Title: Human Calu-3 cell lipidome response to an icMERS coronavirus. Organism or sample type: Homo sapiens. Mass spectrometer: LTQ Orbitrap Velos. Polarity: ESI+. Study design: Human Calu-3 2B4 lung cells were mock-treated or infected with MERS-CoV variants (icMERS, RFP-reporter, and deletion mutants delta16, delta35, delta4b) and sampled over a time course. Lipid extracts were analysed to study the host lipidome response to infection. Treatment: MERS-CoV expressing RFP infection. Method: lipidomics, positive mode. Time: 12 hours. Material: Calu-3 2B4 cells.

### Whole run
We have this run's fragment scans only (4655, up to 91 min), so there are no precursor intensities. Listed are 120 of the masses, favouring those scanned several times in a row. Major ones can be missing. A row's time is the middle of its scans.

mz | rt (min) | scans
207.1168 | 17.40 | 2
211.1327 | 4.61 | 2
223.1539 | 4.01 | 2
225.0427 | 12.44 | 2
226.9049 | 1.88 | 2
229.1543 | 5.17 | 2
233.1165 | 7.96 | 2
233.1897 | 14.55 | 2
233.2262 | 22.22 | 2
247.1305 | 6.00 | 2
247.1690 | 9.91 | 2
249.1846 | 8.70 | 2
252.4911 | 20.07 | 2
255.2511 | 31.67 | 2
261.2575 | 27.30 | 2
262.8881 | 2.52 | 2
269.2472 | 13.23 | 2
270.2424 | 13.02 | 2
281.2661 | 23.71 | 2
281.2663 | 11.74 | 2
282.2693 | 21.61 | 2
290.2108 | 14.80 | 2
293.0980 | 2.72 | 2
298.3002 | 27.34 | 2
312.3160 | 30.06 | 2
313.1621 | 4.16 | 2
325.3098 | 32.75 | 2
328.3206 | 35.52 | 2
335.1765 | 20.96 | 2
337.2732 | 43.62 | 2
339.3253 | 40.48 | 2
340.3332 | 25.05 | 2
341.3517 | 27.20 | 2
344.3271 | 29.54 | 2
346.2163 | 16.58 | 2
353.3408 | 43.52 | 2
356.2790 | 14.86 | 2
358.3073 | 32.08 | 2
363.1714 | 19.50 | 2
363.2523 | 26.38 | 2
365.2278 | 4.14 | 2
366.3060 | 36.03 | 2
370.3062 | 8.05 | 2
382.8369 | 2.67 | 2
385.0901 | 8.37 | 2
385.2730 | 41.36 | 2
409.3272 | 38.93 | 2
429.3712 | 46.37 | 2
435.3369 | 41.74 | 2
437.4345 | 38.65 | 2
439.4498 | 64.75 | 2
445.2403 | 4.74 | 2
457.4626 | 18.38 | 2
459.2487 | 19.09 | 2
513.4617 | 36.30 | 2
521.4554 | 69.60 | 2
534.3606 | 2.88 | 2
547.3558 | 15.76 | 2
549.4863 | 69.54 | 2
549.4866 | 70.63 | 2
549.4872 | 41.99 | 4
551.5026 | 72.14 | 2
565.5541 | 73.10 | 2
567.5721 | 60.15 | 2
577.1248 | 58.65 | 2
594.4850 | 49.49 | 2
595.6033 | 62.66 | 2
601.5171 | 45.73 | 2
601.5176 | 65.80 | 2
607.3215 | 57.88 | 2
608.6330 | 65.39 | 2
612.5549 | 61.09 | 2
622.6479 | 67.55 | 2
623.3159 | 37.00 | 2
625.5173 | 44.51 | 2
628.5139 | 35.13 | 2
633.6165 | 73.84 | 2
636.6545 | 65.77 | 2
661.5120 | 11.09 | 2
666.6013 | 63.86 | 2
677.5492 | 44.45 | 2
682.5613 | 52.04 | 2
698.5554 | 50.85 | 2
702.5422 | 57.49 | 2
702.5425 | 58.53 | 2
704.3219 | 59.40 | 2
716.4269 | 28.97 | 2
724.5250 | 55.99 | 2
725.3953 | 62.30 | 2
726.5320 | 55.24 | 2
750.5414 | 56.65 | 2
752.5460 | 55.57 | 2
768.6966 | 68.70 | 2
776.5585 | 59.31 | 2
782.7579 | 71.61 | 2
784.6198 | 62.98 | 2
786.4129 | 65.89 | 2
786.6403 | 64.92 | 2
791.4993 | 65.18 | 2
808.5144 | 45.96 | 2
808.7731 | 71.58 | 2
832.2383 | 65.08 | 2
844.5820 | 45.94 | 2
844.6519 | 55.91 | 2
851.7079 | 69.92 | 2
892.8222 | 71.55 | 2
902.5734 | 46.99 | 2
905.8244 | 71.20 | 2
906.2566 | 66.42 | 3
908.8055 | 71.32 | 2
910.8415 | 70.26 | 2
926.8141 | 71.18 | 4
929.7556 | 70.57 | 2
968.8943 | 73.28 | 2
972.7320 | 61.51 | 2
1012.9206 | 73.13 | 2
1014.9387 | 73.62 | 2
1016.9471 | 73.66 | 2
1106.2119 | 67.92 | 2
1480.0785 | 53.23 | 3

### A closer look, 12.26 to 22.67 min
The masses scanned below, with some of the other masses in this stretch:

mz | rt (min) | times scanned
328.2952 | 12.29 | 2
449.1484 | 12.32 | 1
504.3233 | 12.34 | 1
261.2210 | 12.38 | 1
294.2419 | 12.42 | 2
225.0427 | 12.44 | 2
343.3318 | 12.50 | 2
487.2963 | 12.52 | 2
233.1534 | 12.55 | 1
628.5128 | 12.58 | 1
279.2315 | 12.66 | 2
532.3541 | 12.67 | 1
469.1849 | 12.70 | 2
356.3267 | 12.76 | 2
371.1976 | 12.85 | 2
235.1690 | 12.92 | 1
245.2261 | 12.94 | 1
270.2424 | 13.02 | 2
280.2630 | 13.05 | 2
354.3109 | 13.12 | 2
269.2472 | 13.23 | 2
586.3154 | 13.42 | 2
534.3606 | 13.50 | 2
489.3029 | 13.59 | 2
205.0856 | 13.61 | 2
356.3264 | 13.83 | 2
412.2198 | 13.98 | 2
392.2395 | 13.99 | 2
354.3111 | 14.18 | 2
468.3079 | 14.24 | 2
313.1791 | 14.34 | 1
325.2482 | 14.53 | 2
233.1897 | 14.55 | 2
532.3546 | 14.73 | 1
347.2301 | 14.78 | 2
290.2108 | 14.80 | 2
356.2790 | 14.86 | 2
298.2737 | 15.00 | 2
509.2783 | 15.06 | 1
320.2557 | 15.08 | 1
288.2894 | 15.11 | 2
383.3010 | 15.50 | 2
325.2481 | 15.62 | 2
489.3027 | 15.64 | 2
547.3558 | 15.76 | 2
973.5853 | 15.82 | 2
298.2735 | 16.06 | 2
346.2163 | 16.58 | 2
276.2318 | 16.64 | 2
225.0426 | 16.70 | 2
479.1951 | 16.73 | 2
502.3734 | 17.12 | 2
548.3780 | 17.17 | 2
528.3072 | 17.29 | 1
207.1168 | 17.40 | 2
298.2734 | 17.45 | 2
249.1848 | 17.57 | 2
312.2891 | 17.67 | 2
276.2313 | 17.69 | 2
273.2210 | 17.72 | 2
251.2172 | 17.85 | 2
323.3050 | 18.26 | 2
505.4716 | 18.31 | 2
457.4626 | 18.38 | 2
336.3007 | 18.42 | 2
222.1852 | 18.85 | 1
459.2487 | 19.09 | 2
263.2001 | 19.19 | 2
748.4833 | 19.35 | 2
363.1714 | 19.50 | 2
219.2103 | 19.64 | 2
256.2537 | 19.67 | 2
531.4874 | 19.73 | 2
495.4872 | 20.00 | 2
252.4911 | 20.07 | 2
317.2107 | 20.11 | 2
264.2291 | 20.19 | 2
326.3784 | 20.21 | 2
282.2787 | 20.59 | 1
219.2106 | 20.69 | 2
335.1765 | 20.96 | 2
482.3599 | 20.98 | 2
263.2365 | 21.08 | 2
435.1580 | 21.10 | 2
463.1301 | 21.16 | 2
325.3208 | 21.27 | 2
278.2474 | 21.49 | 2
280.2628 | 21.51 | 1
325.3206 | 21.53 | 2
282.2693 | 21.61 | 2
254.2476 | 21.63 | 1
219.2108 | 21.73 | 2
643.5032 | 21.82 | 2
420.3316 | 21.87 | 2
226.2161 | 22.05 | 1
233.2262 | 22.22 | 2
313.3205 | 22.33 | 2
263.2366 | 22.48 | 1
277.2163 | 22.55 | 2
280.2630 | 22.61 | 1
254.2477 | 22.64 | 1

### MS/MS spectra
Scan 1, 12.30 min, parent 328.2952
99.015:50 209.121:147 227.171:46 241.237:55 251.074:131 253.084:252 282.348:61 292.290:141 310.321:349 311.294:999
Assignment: Best ion formula, uncertain: C18H38N3O2+. A better scan would help confirm this. Some main peaks are unassigned, so the spectrum may be mixed.

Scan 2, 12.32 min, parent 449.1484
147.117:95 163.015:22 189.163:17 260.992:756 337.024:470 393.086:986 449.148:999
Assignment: Precursor loses C4H8 to 393.086. Small ions: 147.117 C11H15+. Ranked ion formulas (unconfirmed): C19H31O8P2+, score 0.45; C24H27NaO5P+, score 0.12. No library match.

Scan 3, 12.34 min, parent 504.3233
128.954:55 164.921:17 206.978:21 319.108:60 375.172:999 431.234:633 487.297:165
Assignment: Best ion formula, uncertain: C29H47NO4P+.
Ranked candidates for C29H43O4P [M+NH4]+:
- CC(C)(C)c1cc2c(c(C(C)(C)C)c1)OP(=O)(O)Oc1c(cc(C(C)(C)C)cc1C(C)(C)C)C2: 0.47
- something else: 0.53
Assigned peaks:
- 319.108: C17H20O4P+
- 375.172: C21H28O4P+
- 431.234: C25H36O4P+ loss of C4H11N
- 487.297: C29H44O4P+ loss of NH3

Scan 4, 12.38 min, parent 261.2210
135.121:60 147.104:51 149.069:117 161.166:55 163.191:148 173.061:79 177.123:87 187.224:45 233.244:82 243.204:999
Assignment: Best ion formula, uncertain: C18H29O+. Another ion of the same compound would help confirm this. Some main peaks are unassigned, so the spectrum may be mixed.

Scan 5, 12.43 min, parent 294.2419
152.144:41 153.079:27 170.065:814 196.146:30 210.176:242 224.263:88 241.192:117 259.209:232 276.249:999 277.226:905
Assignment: Best ion formula, uncertain: C18H32NO2+. A better scan would help confirm this. Some main peaks are unassigned, so the spectrum may be mixed.

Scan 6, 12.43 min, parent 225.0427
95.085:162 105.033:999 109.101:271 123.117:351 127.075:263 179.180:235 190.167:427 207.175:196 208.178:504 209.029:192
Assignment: Small ions: 127.075 C7H11O2+. No formula scored well. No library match.

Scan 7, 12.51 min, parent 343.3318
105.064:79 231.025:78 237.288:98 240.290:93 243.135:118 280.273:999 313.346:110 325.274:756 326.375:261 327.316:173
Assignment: Best ion formula, uncertain: C20H43N2O2+. A better scan would help confirm this. Some main peaks are unassigned, so the spectrum may be mixed.

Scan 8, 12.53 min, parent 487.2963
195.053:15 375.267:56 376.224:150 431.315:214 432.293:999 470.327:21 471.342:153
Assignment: Ion formula C29H44O4P+; adduct and structure open. A better scan would help confirm this. Some main peaks are unassigned, so the spectrum may be mixed.

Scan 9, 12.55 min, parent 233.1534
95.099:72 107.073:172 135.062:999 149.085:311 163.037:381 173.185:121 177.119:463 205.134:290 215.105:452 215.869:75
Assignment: Ion formula C15H21O2+; adduct and structure open. A better scan would help confirm this. Some main peaks are unassigned, so the spectrum may be mixed.

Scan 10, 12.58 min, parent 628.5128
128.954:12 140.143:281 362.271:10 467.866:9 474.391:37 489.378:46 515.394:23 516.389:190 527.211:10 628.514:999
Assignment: Ranked ion formulas (unconfirmed): C36H70NO7+, score 0.63. Assuming C36H70NO7+: peaks explained: 516.389 C28H54NO7+, 515.394 C29H55O7+, 489.378 C27H53O7+, 140.143 C9H18N+. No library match.

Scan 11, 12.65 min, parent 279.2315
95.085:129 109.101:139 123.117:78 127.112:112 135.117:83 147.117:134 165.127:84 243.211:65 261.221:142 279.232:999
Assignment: Ion formula C18H31O2+; adduct and structure open.
Assigned peaks:
- 95.085: C7H11+
- 109.101: C8H13+
- 123.117: C9H15+
- 127.112: C8H15O+
- 135.117: C10H15+
- 147.117: C11H15+
- 165.127: C11H17O+
- 243.211: C18H27+ loss of 2 H2O
- 261.221: C18H29O+ loss of H2O
- 279.232: C18H31O2+ (precursor)

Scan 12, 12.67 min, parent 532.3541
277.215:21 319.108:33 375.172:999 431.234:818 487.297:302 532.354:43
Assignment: Precursor loses C2H7N to 487.297. Ranked ion formulas (unconfirmed): C31H51NO4P+, score 0.81. Top candidate: [M+H]+ of C31H50NO4P. Assuming C31H51NO4P+: assigned product ions: 487.297 C29H44O4P+, 431.234 C25H36O4P+, 375.172 C21H28O4P+. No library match.

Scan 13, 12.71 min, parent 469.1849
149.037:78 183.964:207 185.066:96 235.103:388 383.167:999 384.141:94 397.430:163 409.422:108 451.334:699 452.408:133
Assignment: Best ion formula, uncertain: C26H29O8+. A better scan would help confirm this. Some main peaks are unassigned, so the spectrum may be mixed.

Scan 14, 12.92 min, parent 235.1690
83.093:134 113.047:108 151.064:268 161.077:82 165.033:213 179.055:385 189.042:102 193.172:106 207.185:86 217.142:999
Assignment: Ion formula C15H23O2+; adduct and structure open. A better scan would help confirm this. Some main peaks are unassigned, so the spectrum may be mixed.

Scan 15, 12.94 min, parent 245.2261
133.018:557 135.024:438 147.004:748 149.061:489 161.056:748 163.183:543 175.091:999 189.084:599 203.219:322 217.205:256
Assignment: Ion formula C18H29+; adduct and structure open. A better scan would help confirm this. Some main peaks are unassigned, so the spectrum may be mixed.

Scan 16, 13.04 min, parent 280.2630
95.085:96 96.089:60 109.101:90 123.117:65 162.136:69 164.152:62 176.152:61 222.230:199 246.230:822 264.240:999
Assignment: Ion formula C18H34NO+; adduct and structure open. A better scan would help confirm this. Some main peaks are unassigned, so the spectrum may be mixed.

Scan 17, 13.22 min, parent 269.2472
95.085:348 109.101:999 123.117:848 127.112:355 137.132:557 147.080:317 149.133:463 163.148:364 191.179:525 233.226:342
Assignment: Ion formula C17H33O2+; adduct and structure open.
Assigned peaks:
- 95.085: C7H11+
- 109.101: C8H13+
- 123.117: C9H15+
- 127.112: C8H15O+
- 137.132: C10H17+
- 191.179: C14H23+
- 233.226: C17H29+ loss of 2 H2O

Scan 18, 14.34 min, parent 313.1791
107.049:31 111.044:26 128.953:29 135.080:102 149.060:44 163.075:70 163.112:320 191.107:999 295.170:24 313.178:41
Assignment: Ion formula C20H25O3+; adduct and structure open.
Assigned peaks:
- 135.080: C9H11O+
- 149.060: C9H9O2+
- 163.075: C10H11O2+
- 163.112: C11H15O+
- 191.107: C12H15O2+
- 313.178: C20H25O3+ (precursor)

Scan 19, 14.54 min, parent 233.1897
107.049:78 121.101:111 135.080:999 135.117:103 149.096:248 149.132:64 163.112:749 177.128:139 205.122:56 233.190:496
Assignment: Ion formula C16H25O+; adduct and structure open.
Assigned peaks:
- 107.049: C7H7O+
- 121.101: C9H13+
- 135.080: C9H11O+ loss of C7H14
- 135.117: C10H15+ loss of C6H10O
- 149.096: C10H13O+ loss of C6H12
- 149.132: C11H17+ loss of C5H8O
- 163.112: C11H15O+ loss of C5H10
- 177.128: C12H17O+ loss of C4H8
- 233.190: C16H25O+ (precursor)

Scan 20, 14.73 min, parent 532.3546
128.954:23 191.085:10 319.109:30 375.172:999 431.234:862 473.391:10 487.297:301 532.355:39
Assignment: Formula C31H50NO4P ([M+H]+), rings plus double bonds: 8. No structure assigned.
Assigned peaks:
- 375.172: C21H28O4P+
- 431.234: C25H36O4P+
- 487.297: C29H44O4P+ loss of C2H7N
- 532.355: C31H51NO4P+ (precursor)

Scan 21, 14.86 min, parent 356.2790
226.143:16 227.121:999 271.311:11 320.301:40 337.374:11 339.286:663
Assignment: Ion formula C20H38NO4+; adduct and structure open. A better scan would help confirm this. Some main peaks are unassigned, so the spectrum may be mixed.

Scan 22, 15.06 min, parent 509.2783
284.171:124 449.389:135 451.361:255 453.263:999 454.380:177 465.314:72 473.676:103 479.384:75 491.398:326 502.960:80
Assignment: Best ion formula, uncertain: C29H43NaO4P+. Another ion of the same compound would help confirm this.

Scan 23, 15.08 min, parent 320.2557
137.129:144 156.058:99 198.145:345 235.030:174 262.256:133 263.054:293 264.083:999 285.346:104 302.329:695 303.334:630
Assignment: Best ion formula, uncertain: C18H35NNaO2+. Another ion of the same compound would help confirm this. Some main peaks are unassigned, so the spectrum may be mixed.

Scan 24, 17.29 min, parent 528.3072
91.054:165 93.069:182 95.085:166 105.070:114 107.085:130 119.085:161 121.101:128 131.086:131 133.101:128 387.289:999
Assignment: [M+H]+ of LPE 22:5, C27H46NO7P (rule-based lipid annotation).
Assigned peaks:
- 91.054: C7H7+
- 93.069: C7H9+
- 95.085: C7H11+
- 105.070: C8H9+
- 107.085: C8H11+
- 119.085: C9H11+
- 121.101: C9H13+
- 131.086: C10H11+
- 133.101: C10H13+
- 387.289: C25H39O3+

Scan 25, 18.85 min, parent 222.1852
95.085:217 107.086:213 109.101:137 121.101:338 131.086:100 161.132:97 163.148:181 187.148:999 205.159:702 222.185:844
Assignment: Ion formula C14H24NO+; adduct and structure open.
Assigned peaks:
- 95.085: C7H11+
- 107.086: C8H11+
- 109.101: C8H13+
- 121.101: C9H13+
- 161.132: C12H17+ loss of C2H7NO
- 163.148: C12H19+ loss of C2H5NO
- 187.148: C14H19+ loss of H2O + NH3
- 205.159: C14H21O+ loss of NH3
- 222.185: C14H24NO+ (precursor)

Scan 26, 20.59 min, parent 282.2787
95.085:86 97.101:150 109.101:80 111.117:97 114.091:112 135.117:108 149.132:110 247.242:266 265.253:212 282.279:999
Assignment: Lipid FA 18:1 amide (C18H35NO, [M+H]+), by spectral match. Belongs to fatty acid amide.
Assigned peaks:
- 95.085: C7H11+
- 97.101: C7H13+
- 109.101: C8H13+
- 111.117: C8H15+
- 114.091: C6H12NO+
- 135.117: C10H15+
- 149.132: C11H17+
- 247.242: C18H31+ loss of H2O + NH3
- 265.253: C18H33O+ loss of NH3
- 282.279: C18H36NO+ (precursor)

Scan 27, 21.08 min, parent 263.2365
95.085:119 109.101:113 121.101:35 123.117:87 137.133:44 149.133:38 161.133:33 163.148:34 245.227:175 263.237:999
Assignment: Ion formula C18H31O+; adduct and structure open. Class: Fatty Acyls.
Assigned peaks:
- 95.085: C7H11+
- 109.101: C8H13+
- 121.101: C9H13+
- 123.117: C9H15+
- 137.133: C10H17+
- 149.133: C11H17+
- 161.133: C12H17+
- 163.148: C12H19+
- 245.227: C18H29+ loss of H2O
- 263.237: C18H31O+ (precursor)

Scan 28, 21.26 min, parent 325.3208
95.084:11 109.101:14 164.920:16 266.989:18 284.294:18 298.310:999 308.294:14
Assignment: Best ion formula, uncertain: C20H41N2O+.
Assigned peaks:
- 298.310: C19H40NO+ loss of HCN

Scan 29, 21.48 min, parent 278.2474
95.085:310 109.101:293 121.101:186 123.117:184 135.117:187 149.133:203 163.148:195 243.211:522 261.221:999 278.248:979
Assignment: Ion formula C18H32NO+; adduct and structure open.
Assigned peaks:
- 95.085: C7H11+
- 109.101: C8H13+
- 121.101: C9H13+
- 123.117: C9H15+
- 135.117: C10H15+
- 149.133: C11H17+
- 163.148: C12H19+
- 243.211: C18H27+ loss of H2O + NH3
- 261.221: C18H29O+ loss of NH3
- 278.248: C18H32NO+ (precursor)

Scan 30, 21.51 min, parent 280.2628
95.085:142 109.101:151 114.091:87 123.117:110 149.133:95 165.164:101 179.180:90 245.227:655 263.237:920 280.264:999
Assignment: Ion formula C18H34NO+; adduct and structure open.
Assigned peaks:
- 95.085: C7H11+
- 109.101: C8H13+
- 114.091: C6H12NO+
- 123.117: C9H15+
- 149.133: C11H17+
- 165.164: C12H21+
- 179.180: C13H23+
- 245.227: C18H29+ loss of H2O + NH3
- 263.237: C18H31O+ loss of NH3
- 280.264: C18H34NO+ (precursor)

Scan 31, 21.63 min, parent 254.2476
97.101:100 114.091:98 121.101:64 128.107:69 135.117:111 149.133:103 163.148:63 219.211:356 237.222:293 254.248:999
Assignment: C16H32NO+; most likely C16H31NO as [M+H]+. No structure assigned. Class: Fatty Acyls.
Assigned peaks:
- 97.101: C7H13+
- 114.091: C6H12NO+
- 121.101: C9H13+
- 128.107: C7H14NO+
- 135.117: C10H15+
- 219.211: C16H27+ loss of H2O + NH3
- 237.222: C16H29O+ loss of NH3
- 254.248: C16H32NO+ (precursor)

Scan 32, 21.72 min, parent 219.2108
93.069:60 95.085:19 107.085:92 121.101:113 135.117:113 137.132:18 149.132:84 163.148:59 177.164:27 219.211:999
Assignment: Ion formula C16H27+; adduct and structure open.
Assigned peaks:
- 93.069: C7H9+
- 95.085: C7H11+
- 107.085: C8H11+
- 121.101: C9H13+ loss of C7H14
- 135.117: C10H15+ loss of C6H12
- 137.132: C10H17+ loss of C6H10
- 149.132: C11H17+ loss of C5H10
- 163.148: C12H19+ loss of C4H8
- 177.164: C13H21+ loss of C3H6
- 219.211: C16H27+ (precursor)

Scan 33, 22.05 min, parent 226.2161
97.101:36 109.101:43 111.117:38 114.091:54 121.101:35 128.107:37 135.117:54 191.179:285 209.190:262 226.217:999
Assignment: Ion formula C14H28NO+; adduct and structure open. Class: Fatty Acyls.
Assigned peaks:
- 97.101: C7H13+
- 109.101: C8H13+
- 111.117: C8H15+
- 114.091: C6H12NO+
- 121.101: C9H13+
- 128.107: C7H14NO+ loss of C7H14
- 191.179: C14H23+ loss of H2O + NH3
- 209.190: C14H25O+ loss of NH3
- 226.217: C14H28NO+ (precursor)

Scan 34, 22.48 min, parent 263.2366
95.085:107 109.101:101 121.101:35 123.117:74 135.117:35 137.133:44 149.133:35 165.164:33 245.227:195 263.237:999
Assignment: Ion formula C18H31O+; adduct and structure open. Class: Fatty Acyls.
Assigned peaks:
- 95.085: C7H11+
- 109.101: C8H13+
- 121.101: C9H13+
- 123.117: C9H15+
- 135.117: C10H15+
- 137.133: C10H17+
- 149.133: C11H17+
- 165.164: C12H21+ loss of C6H10O
- 245.227: C18H29+ loss of H2O
- 263.237: C18H31O+ (precursor)

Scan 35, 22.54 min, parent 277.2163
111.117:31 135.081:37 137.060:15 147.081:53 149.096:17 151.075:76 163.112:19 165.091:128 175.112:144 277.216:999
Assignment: Ion formula C18H29O2+; adduct and structure open.
Assigned peaks:
- 111.117: C8H15+
- 135.081: C9H11O+
- 137.060: C8H9O2+
- 147.081: C10H11O+
- 149.096: C10H13O+
- 151.075: C9H11O2+
- 163.112: C11H15O+
- 165.091: C10H13O2+
- 175.112: C12H15O+
- 277.216: C18H29O2+ (precursor)

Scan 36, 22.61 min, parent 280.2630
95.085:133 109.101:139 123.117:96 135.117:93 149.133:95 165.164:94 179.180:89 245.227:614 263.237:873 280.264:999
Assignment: Ion formula C18H34NO+; adduct and structure open.
Assigned peaks:
- 95.085: C7H11+
- 109.101: C8H13+
- 123.117: C9H15+
- 135.117: C10H15+
- 149.133: C11H17+
- 165.164: C12H21+
- 179.180: C13H23+
- 245.227: C18H29+ loss of H2O + NH3
- 263.237: C18H31O+ loss of NH3
- 280.264: C18H34NO+ (precursor)

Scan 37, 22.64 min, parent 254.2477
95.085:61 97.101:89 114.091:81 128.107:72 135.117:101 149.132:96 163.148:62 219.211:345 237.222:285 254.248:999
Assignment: C16H32NO+; most likely C16H31NO as [M+H]+. No structure assigned. Class: Fatty Acyls.
Assigned peaks:
- 95.085: C7H11+
- 97.101: C7H13+
- 114.091: C6H12NO+
- 128.107: C7H14NO+
- 135.117: C10H15+
- 219.211: C16H27+ loss of H2O + NH3
- 237.222: C16H29O+ loss of NH3
- 254.248: C16H32NO+ (precursor)

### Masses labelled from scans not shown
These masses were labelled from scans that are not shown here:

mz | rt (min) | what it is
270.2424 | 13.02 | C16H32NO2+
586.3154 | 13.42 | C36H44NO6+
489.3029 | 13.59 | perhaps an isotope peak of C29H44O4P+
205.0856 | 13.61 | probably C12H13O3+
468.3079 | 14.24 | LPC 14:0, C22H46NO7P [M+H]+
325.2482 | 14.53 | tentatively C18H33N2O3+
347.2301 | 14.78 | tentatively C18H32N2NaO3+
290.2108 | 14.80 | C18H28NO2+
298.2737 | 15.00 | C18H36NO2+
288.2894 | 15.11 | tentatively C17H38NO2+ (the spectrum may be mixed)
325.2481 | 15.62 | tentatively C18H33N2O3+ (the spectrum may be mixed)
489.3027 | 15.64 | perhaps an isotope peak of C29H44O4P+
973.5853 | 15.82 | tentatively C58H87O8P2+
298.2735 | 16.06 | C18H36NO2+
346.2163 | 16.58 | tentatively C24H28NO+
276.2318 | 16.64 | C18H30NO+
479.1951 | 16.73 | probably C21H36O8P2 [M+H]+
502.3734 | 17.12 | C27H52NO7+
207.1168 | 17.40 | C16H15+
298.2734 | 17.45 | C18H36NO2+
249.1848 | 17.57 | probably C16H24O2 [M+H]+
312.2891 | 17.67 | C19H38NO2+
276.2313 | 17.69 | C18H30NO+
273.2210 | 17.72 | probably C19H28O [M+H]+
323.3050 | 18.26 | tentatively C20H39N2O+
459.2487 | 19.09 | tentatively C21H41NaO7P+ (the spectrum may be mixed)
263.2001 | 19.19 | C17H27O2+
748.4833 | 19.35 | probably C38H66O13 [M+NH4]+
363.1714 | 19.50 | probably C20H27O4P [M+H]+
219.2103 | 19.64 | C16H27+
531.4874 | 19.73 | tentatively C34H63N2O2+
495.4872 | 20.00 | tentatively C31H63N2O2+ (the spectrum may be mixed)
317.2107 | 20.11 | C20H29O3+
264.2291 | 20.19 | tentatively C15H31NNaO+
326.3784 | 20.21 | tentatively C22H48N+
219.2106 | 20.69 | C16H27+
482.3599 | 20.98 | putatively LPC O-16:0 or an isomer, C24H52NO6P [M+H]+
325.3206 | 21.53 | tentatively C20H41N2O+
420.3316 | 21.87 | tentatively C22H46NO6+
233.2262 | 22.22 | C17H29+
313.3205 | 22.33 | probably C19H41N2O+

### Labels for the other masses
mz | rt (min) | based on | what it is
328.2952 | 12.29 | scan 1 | tentatively C18H38N3O2+ (the spectrum may be mixed)
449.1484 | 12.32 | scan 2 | unlabelled
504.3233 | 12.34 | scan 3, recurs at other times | tentatively C29H47NO4P+ (perhaps background, or a peak's tail)
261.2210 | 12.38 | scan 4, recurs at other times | tentatively C18H29O+ (the spectrum may be mixed) (perhaps background, or a peak's tail)
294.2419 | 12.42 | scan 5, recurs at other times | tentatively C18H32NO2+ (the spectrum may be mixed) (perhaps background, or a peak's tail)
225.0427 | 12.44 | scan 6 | unlabelled
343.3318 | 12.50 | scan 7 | tentatively C20H43N2O2+ (the spectrum may be mixed)
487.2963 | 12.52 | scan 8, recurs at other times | probably C29H44O4P+ (the spectrum may be mixed) (perhaps background, or a peak's tail)
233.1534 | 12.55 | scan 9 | probably C15H21O2+ (the spectrum may be mixed)
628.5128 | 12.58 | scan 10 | unlabelled
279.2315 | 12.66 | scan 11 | C18H31O2+
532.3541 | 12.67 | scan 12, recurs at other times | unlabelled (perhaps background, or a peak's tail)
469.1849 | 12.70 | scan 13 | tentatively C26H29O8+ (the spectrum may be mixed)
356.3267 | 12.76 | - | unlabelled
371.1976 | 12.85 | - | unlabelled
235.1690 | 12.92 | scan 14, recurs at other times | probably C15H23O2+ (the spectrum may be mixed) (perhaps background, or a peak's tail)
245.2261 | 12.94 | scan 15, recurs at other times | probably C18H29+ (the spectrum may be mixed) (perhaps background, or a peak's tail)
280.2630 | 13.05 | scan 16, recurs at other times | probably C18H34NO+ (the spectrum may be mixed) (perhaps background, or a peak's tail)
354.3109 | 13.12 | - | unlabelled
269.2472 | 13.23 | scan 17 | C17H33O2+
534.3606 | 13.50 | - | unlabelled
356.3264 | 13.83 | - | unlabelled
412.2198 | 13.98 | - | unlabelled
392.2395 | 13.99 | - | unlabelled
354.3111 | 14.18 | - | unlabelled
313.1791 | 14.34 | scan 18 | C20H25O3+
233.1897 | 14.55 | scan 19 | C16H25O+
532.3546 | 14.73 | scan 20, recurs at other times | probably C31H50NO4P [M+H]+ (perhaps background, or a peak's tail)
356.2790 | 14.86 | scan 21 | probably C20H38NO4+ (the spectrum may be mixed)
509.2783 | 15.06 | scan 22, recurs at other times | tentatively C29H43NaO4P+ (perhaps background, or a peak's tail)
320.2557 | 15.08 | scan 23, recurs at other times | tentatively C18H35NNaO2+ (the spectrum may be mixed) (perhaps background, or a peak's tail)
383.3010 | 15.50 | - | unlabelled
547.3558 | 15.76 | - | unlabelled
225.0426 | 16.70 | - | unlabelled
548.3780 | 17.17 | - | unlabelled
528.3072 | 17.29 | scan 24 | LPE 22:5, C27H46NO7P [M+H]+
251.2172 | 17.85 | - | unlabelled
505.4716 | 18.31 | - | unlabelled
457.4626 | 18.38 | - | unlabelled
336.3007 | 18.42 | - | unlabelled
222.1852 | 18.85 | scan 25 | C14H24NO+
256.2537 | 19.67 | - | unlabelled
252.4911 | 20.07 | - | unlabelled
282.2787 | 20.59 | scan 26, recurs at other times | putatively FA 18:1 amide, C18H35NO [M+H]+, usually a lab contaminant (perhaps background, or a peak's tail)
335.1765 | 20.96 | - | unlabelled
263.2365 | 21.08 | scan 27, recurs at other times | C18H31O+ (perhaps background, or a peak's tail)
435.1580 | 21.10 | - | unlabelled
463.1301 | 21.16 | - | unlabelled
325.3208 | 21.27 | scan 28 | tentatively C20H41N2O+
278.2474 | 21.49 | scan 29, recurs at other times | C18H32NO+ (perhaps background, or a peak's tail)
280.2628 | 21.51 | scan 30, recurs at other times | C18H34NO+ (perhaps background, or a peak's tail)
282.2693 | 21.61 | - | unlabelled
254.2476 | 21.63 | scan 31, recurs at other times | probably C16H31NO [M+H]+ (perhaps background, or a peak's tail)
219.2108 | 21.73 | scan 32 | C16H27+
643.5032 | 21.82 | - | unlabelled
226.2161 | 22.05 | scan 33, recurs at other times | C14H28NO+ (perhaps background, or a peak's tail)
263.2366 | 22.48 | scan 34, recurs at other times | C18H31O+ (perhaps background, or a peak's tail)
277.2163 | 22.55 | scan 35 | C18H29O2+
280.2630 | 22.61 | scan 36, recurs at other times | C18H34NO+ (perhaps background, or a peak's tail)
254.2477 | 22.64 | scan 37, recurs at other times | probably C16H31NO [M+H]+ (perhaps background, or a peak's tail)